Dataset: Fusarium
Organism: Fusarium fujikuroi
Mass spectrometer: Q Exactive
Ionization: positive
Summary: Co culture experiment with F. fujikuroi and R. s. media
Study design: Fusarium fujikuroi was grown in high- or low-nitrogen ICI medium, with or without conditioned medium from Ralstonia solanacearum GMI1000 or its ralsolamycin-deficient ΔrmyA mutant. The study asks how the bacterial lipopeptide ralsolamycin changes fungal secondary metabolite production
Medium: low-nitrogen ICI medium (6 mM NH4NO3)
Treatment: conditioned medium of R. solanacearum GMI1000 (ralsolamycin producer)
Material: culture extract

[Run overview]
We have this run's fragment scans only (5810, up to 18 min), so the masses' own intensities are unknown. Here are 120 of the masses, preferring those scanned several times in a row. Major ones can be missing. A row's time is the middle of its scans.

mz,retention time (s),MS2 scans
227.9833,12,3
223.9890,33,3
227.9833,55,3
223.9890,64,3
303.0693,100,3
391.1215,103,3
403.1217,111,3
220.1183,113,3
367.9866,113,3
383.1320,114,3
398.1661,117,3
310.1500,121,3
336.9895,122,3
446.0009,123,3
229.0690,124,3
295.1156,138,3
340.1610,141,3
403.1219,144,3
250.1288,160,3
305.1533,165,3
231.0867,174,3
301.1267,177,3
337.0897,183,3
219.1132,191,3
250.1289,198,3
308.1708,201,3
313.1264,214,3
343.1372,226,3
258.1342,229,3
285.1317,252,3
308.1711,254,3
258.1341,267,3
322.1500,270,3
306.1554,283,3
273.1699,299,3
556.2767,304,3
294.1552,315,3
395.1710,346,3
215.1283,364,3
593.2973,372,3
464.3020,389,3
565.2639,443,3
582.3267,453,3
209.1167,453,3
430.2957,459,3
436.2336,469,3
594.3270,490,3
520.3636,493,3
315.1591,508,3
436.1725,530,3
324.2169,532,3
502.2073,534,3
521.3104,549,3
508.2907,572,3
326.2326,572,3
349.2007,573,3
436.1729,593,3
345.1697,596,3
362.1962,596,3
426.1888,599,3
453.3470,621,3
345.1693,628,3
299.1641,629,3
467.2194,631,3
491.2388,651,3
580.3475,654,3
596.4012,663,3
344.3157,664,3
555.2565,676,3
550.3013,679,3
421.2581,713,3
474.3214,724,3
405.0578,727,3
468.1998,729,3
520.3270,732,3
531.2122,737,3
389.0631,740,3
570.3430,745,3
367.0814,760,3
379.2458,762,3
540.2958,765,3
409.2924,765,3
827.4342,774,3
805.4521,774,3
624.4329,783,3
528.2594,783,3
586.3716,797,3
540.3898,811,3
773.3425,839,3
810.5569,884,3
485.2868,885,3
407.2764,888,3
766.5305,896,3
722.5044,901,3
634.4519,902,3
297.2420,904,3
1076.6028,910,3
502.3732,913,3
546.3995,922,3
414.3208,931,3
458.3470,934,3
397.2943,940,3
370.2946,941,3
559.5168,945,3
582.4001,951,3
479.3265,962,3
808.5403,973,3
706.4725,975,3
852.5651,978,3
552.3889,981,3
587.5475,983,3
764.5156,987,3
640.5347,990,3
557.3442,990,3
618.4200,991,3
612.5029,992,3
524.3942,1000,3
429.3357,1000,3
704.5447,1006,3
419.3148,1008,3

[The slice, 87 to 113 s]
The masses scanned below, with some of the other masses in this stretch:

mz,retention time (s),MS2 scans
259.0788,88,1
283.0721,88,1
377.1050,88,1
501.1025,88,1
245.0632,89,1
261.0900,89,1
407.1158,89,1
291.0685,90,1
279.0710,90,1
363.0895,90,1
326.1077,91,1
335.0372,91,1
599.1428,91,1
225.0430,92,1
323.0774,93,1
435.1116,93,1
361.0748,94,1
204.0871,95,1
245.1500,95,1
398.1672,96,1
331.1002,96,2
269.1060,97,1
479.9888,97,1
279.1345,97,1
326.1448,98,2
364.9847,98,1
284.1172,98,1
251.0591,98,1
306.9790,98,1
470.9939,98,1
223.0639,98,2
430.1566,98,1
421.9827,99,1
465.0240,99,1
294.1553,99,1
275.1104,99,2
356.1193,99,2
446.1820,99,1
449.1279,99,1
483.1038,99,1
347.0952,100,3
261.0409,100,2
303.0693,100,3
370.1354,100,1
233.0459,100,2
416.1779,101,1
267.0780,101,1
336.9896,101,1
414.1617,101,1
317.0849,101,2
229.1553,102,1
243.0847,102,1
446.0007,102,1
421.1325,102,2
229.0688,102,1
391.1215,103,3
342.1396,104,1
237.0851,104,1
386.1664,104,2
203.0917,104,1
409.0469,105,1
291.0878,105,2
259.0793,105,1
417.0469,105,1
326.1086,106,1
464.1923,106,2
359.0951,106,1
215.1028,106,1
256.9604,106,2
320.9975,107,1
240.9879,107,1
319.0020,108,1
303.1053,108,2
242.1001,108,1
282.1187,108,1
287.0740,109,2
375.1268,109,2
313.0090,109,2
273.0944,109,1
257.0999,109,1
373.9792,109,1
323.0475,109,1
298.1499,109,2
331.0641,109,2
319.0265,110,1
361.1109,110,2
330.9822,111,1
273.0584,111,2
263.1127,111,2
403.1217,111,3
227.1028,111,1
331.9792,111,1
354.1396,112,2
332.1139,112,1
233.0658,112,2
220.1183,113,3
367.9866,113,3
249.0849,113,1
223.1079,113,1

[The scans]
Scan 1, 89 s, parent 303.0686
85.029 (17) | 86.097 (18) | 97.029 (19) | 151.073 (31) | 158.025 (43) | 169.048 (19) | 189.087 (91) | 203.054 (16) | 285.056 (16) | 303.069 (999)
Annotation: Small ions: 97.029 C5H5O2+, 86.097 C5H12N+, 85.029 C4H5O2+. Often a marker: 86.097 (leucine or isoleucine immonium); isomers are possible. No confident formula. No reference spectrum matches.

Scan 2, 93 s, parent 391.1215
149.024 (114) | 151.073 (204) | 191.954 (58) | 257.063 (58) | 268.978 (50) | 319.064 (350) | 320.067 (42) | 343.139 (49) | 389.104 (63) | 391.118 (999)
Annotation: No confident formula. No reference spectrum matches.

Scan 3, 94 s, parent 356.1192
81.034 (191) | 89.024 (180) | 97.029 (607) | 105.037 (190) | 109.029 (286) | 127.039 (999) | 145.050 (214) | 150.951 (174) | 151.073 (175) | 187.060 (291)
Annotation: Assigned product ions: 187.060 C8H11O5+, 145.050 C6H9O4+, 127.039 C6H7O3+, 109.029 C6H5O2+, 97.029 C5H5O2+, 81.034 C5H5O+. C12H22NO11+; most likely C12H18O11 as [M+NH4]+. No structure assigned. Confidence 0.85.

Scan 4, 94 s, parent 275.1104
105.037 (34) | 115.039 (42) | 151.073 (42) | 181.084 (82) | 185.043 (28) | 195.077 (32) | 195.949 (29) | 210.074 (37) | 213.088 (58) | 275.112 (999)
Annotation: No confident formula. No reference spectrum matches.

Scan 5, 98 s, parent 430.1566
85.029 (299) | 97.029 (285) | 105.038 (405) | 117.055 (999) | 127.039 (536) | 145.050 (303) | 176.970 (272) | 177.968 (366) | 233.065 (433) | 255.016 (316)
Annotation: Small ions: 117.055 C5H9O3+, 97.029 C5H5O2+, 85.029 C4H5O2+. No confident formula. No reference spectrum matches.

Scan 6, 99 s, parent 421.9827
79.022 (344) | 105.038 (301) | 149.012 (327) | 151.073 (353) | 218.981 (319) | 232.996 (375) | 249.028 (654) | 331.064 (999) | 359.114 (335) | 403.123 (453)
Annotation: Probably not a sample metabolite as such: iron adduct ion, FeC15H13N3O6Cl+. Confidence 0.54.

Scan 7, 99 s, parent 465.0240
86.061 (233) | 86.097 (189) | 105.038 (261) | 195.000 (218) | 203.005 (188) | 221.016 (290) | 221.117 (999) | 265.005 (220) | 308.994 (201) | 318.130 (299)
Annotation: Small ions: 86.097 C5H12N+, 86.061 C4H8NO+. Often a marker: 86.097 (leucine or isoleucine immonium); isomers are possible. No confident formula. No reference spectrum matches.

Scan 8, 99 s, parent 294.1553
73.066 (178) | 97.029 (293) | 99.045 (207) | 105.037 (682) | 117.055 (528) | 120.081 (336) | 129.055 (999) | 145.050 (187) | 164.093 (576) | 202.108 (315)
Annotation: Peaks explained: 202.108 C9H16NO4+, 164.093 C6H14NO4+, 129.055 C6H9O3+, 120.081 C8H10N+, 117.055 C5H9O3+, 97.029 C5H5O2+. Tentative composition C12H24NO7+. Confidence 0.76.

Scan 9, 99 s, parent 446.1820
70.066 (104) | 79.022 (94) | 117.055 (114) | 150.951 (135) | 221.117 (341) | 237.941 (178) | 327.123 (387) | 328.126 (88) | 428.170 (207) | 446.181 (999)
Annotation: Tentative formulas, best first: C18H33NNaO8S+, score 0.60. The first would be C18H33NO8S as [M+Na]+. Assuming C18H33NNaO8S+: fragments: 428.170 C18H31NNaO7S+, 221.117 C13H17O3+. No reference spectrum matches.

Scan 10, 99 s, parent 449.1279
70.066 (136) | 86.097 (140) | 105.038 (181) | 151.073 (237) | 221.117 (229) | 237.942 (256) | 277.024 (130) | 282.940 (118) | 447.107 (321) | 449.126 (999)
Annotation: Small ions: 86.097 C5H12N+, 70.066 C4H8N+. Often a marker: 86.097 (leucine or isoleucine immonium), 70.066 (proline immonium); isomers are possible. No confident formula. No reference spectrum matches.

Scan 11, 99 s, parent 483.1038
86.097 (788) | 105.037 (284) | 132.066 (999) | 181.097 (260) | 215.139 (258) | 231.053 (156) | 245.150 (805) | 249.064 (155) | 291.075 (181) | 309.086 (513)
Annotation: Small ions: 132.066 C5H10NO3+, 86.097 C5H12N+. Often a marker: 86.097 (leucine or isoleucine immonium); isomers are possible. No confident formula. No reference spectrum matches.

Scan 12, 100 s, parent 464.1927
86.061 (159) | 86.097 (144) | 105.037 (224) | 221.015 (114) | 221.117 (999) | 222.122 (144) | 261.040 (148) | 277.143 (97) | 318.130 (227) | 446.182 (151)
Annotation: Small ions: 86.097 C5H12N+, 86.061 C4H8NO+. No confident formula. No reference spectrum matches.

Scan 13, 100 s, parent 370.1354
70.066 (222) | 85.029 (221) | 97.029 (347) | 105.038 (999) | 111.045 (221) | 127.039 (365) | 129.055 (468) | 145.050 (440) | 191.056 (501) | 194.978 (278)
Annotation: The ion is C13H24NO11+. A better scan would help confirm this. Confidence 0.94.

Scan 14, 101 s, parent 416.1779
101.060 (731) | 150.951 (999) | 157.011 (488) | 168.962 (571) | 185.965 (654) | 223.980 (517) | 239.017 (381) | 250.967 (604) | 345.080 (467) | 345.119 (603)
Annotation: Small ions: 101.060 C5H9O2+. No confident formula. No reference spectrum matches.

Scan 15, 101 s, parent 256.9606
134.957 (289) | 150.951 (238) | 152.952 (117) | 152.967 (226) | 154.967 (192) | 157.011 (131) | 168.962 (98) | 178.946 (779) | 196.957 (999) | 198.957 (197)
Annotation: Reads as inorganic or metal-containing ion. Confidence 0.80.

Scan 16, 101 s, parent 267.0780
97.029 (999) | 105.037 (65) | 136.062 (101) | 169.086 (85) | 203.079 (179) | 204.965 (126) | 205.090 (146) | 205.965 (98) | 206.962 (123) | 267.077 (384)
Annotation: Small ions: 97.029 C5H5O2+. Tentative formulas, best first: C13H16O4P+, score 0.16. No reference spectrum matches.

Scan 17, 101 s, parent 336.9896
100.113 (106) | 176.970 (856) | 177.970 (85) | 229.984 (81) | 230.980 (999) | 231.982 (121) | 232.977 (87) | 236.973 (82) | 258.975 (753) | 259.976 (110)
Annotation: Reads as inorganic or metal-containing ion. Confidence 0.80.

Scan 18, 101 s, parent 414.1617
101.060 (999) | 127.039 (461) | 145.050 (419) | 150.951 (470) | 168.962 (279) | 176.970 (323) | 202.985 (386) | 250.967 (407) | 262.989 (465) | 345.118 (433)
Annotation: Tentative composition C15H28NO12+. A better scan would help confirm this. Confidence 0.60.

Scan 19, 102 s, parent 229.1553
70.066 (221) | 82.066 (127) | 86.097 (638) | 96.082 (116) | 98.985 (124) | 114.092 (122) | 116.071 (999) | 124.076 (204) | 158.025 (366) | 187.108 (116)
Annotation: Precursor loses C3H6 to 187.108. Peaks explained: 116.071 C5H10NO2+, 86.097 C5H12N+, 70.066 C4H8N+. [M+H]+ of C11H20N2O3; a weak lead is H-Ile-Pro-OH, CCC(C)C(N)C(=O)N1CCCC1C(=O)O or something close to it. Confidence 0.58. Class: Carboxylic acids and derivatives.
Ranked candidates for C11H20N2O3 [M+H]+: Leucylproline, CC(C)CC(N)C(=O)N1CCCC1C(=O)O (10%); H-Ile-Pro-OH, CCC(C)C(N)C(=O)N1CCCC1C(=O)O (10%); not listed (80%)

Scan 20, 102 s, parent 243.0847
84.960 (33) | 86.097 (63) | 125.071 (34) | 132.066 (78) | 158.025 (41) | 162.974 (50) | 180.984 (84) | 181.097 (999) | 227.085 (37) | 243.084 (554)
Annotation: Small ions: 132.066 C5H10NO3+. No confident formula. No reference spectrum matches.

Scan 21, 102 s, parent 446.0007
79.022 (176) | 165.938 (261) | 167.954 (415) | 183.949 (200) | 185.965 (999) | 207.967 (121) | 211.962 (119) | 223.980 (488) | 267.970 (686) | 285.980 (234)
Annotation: Reads as inorganic or metal-containing ion. Confidence 0.80.

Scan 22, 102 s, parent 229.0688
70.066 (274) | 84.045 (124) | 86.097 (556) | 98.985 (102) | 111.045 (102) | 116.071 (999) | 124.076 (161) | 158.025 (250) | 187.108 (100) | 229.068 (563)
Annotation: Small ions: 124.076 C7H10NO+, 84.045 C4H6NO+, 70.066 C4H8N+. Often a marker: 70.066 (proline immonium); isomers are possible. No confident formula. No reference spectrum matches.

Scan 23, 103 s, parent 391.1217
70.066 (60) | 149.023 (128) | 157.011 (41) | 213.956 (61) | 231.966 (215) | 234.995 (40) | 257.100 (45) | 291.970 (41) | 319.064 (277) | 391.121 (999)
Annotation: Reads as metal adduct ion. Confidence 0.62.

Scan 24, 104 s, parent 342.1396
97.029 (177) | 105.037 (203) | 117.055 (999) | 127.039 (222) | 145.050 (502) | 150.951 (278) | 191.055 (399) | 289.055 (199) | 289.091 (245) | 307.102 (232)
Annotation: Peaks explained: 145.050 C6H9O4+, 117.055 C5H9O3+. C12H24NO10+; most likely C12H20O10 as [M+NH4]+. No structure assigned. Confidence 0.79.

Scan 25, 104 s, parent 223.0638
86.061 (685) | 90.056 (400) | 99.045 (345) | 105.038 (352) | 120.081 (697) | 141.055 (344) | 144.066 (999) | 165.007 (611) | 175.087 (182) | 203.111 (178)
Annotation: Small ions: 144.066 C6H10NO3+, 120.081 C8H10N+, 99.045 C5H7O2+. Often a marker: 120.081 (phenylalanine immonium); isomers are possible. No confident formula. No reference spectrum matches.

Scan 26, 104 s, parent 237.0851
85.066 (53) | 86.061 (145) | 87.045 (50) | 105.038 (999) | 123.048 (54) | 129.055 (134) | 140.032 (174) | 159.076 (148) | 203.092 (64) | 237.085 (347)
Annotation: The ion is C9H14N2NaO4+. Another ion of the same compound would help confirm this. Much of the strong signal is not assigned to this ion.

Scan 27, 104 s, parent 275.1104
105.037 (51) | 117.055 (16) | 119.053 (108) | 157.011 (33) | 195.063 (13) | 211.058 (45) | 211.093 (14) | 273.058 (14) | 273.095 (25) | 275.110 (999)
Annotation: Small ions: 117.055 C5H9O3+. Tentative formulas, best first: C16H19O2S+, score 0.20. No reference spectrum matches.

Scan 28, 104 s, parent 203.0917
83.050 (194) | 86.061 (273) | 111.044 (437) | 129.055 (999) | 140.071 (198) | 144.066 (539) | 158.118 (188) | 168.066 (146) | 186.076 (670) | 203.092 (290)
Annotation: Small ions: 144.066 C6H10NO3+, 129.055 C6H9O3+, 111.044 C6H7O2+, 86.061 C4H8NO+, 83.050 C5H7O+. No confident formula. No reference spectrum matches.

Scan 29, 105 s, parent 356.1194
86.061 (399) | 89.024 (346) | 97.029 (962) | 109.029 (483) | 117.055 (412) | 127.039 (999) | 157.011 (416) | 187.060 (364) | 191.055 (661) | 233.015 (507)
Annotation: Tentative composition C12H22NO11+. A better scan would help confirm this. Confidence 0.78.

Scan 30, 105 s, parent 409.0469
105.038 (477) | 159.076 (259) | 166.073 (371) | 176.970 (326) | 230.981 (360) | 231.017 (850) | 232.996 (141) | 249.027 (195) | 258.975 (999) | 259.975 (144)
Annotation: Small ions: 159.076 C6H11N2O3+. No confident formula. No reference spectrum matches.

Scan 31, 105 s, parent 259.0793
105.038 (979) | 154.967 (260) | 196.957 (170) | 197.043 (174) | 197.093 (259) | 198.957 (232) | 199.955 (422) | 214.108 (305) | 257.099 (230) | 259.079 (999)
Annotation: No confident formula. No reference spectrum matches.

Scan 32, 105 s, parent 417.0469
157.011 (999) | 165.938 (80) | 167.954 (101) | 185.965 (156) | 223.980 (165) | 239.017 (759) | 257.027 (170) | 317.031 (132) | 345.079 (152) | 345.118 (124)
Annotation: No confident formula. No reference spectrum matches.

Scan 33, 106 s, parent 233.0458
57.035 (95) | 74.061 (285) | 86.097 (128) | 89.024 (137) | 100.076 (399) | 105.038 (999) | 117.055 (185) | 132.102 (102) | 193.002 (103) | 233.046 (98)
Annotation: Small ions: 100.076 C5H10NO+, 74.061 C3H8NO+. No confident formula. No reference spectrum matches.

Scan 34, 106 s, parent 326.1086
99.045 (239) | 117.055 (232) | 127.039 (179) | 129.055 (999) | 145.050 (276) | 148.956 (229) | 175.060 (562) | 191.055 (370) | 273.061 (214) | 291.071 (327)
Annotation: Peaks explained: 291.071 C11H15O9+, 191.055 C7H11O6+, 175.060 C7H11O5+, 129.055 C6H9O3+. C11H20NO10+; most likely C11H16O10 as [M+NH4]+. No structure assigned. Confidence 0.81.

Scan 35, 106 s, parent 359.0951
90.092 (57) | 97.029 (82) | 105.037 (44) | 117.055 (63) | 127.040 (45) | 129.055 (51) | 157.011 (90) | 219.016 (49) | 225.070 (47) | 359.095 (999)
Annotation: Small ions: 129.055 C6H9O3+, 127.040 C6H7O3+, 117.055 C5H9O3+, 97.029 C5H5O2+, 90.092 C4H12NO+. No confident formula. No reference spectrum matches.

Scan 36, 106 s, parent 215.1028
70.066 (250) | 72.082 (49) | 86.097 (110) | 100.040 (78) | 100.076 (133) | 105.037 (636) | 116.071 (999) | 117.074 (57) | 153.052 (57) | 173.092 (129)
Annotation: C9H15N2O4+; most likely C9H14N2O4 as [M+H]+. No structure assigned. Confidence 0.99.
Ranked candidates for C9H14N2O4 [M+H]+: 1-(2-acetamidoacetyl)pyrrolidine-2-carboxylic acid, CC(=O)NCC(=O)N1CCCC1C(=O)O (50%); not listed (50%)

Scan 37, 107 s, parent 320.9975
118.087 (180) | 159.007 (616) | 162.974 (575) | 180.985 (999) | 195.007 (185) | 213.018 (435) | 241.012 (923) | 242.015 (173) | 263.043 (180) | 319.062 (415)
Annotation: Small ions: 118.087 C5H12NO2+. No confident formula. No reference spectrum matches.

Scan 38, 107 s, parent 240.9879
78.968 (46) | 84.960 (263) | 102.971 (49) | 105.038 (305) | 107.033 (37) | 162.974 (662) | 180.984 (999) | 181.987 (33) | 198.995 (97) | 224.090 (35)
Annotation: Reads as inorganic or metal-containing ion. Confidence 0.80.

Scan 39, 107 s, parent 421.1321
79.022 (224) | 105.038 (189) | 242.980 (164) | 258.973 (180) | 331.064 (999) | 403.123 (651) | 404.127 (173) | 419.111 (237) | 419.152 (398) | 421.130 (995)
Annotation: Reads as metal adduct ion. Confidence 0.54.

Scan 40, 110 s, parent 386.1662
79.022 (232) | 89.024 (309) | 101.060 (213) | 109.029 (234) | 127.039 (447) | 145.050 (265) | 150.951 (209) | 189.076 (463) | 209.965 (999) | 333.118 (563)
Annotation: Assigned product ions: 333.118 C14H21O9+, 189.076 C8H13O5+, 127.039 C6H7O3+, 89.024 C3H5O3+. Tentative composition C14H28NO11+. Confidence 0.61.
Ranked candidates: beta-Glcp-(1->4)-GlcpOCH2CH2NH2, NCCOC1OC(CO)C(OC2OC(CO)C(O)C(O)C2O)C(O)C1O as [M+H]+ (4%); CC(=O)OCC1OC(OC2C(O)C(C)OC(O)C2O)C(O)C(O)C1O as [M+NH4]+ (4%); CC(=O)OCC1OC(OC2C(C)OC(O)C(O)C2O)C(O)C(O)C1O as [M+NH4]+ (3%); not listed (89%)

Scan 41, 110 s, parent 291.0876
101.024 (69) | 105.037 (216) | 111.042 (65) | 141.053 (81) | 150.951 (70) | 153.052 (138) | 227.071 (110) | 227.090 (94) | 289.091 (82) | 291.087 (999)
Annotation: Small ions: 101.024 C4H5O3+. No confident formula. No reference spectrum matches.

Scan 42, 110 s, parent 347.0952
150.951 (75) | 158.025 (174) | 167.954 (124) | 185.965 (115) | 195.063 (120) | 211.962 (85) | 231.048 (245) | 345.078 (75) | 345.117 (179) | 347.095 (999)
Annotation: Comes out with scan 24, and together they fit one molecule, C12H20O10, as [M+NH4]+ there and [M+Na]+ here. That would make the ion C12H20NaO10+.

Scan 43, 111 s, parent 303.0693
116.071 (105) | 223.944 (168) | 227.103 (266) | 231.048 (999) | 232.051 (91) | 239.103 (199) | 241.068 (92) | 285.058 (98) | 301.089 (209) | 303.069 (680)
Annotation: C10H16NaO9+; most likely C10H16O9 as [M+Na]+. No structure assigned. A better scan would help confirm this. Confidence 0.84.

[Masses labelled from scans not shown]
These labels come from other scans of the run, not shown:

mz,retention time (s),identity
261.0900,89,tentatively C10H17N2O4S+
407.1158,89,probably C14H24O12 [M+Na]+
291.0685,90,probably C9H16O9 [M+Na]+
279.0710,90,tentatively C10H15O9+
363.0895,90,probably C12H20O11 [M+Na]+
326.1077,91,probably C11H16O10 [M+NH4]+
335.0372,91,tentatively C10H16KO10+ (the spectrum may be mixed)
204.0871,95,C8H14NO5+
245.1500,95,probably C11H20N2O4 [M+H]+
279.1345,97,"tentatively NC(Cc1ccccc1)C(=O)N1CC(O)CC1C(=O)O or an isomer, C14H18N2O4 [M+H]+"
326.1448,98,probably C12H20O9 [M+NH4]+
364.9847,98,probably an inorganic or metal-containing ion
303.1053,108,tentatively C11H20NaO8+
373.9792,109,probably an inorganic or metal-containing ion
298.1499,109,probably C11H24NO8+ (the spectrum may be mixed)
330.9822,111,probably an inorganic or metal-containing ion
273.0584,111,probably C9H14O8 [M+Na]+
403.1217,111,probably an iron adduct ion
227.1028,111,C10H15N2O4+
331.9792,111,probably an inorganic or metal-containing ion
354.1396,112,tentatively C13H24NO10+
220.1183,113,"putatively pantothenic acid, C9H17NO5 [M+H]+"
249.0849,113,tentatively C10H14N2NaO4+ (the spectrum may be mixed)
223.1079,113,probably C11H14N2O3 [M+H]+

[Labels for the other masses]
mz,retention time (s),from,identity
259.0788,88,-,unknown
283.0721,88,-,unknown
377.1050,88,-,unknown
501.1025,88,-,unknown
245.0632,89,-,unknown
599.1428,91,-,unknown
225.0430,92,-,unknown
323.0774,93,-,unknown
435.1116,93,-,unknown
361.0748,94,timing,probably [M+Na]+ of the molecule that gives 356.1193 (C12H18O11)
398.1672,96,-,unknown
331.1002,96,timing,probably [M+Na]+ of the molecule that gives 326.1448 (C12H20O9)
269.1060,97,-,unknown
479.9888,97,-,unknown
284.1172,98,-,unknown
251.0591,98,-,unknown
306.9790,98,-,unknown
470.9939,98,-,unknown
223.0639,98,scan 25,unknown
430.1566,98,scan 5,unknown
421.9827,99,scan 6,probably an iron adduct ion
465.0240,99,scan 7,unknown
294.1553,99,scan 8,tentatively C12H24NO7+
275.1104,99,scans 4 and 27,unknown
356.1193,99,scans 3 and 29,probably C12H18O11 [M+NH4]+
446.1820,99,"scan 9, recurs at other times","unknown (perhaps background, or a peak's tail)"
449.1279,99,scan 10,unknown
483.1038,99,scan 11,unknown
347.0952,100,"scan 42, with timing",probably [M+Na]+ of the molecule that gives 342.1396 (C12H20O10)
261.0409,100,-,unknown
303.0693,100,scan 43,probably C10H16O9 [M+Na]+
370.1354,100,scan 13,probably C13H24NO11+
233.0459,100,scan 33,unknown
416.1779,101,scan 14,unknown
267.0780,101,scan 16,unknown
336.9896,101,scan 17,probably an inorganic or metal-containing ion
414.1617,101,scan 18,tentatively C15H28NO12+
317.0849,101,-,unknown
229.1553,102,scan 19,"tentatively H-Ile-Pro-OH or an isomer, C11H20N2O3 [M+H]+"
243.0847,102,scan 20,unknown
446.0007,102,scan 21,probably an inorganic or metal-containing ion
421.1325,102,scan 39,probably a metal adduct ion
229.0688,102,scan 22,unknown
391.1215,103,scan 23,probably a metal adduct ion
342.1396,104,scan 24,probably C12H20O10 [M+NH4]+
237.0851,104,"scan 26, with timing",probably [M+Na]+ of the molecule that gives 215.1028 (C9H14N2O4)
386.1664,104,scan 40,tentatively C14H28NO11+
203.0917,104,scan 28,unknown
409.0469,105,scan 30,unknown
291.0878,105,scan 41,unknown
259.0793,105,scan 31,unknown
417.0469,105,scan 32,unknown
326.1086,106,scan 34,probably C11H16O10 [M+NH4]+
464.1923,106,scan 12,unknown
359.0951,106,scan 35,unknown
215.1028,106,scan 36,probably C9H14N2O4 [M+H]+
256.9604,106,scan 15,probably an inorganic or metal-containing ion
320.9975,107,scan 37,unknown
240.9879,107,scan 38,probably an inorganic or metal-containing ion
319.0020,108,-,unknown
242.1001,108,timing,probably [M+Na]+ of the molecule that gives 220.1183 (putatively pantothenic acid)
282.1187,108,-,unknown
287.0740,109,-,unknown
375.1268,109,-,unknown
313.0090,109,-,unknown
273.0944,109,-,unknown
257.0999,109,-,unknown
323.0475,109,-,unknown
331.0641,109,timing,probably [M+Na]+ of the molecule that gives 326.1086 (C11H16O10)
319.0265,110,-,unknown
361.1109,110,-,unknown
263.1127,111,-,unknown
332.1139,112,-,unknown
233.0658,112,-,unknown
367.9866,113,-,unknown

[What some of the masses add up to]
- At 98 s, 2 masses probably come from one molecule, C12H20O9: 326.1448 [M+NH4]+ and 331.1002 [M+Na]+.
- At 99 s, 2 masses probably come from one molecule, C12H18O11: 356.1193 [M+NH4]+ and 361.0748 [M+Na]+.
- At 104 s, 2 masses probably come from one molecule, C12H20O10: 342.1396 [M+NH4]+ and 347.0952 [M+Na]+.
- At 106 s, 2 masses probably come from one molecule, C11H16O10: 326.1086 [M+NH4]+ and 331.0641 [M+Na]+.
- At 106 s, 2 masses probably come from one molecule, C9H14N2O4: 215.1028 [M+H]+ and 237.0851 [M+Na]+.
- At 113 s, 2 masses probably come from one molecule, putatively pantothenic acid (C9H17NO5): 220.1183 [M+H]+ and 242.1001 [M+Na]+.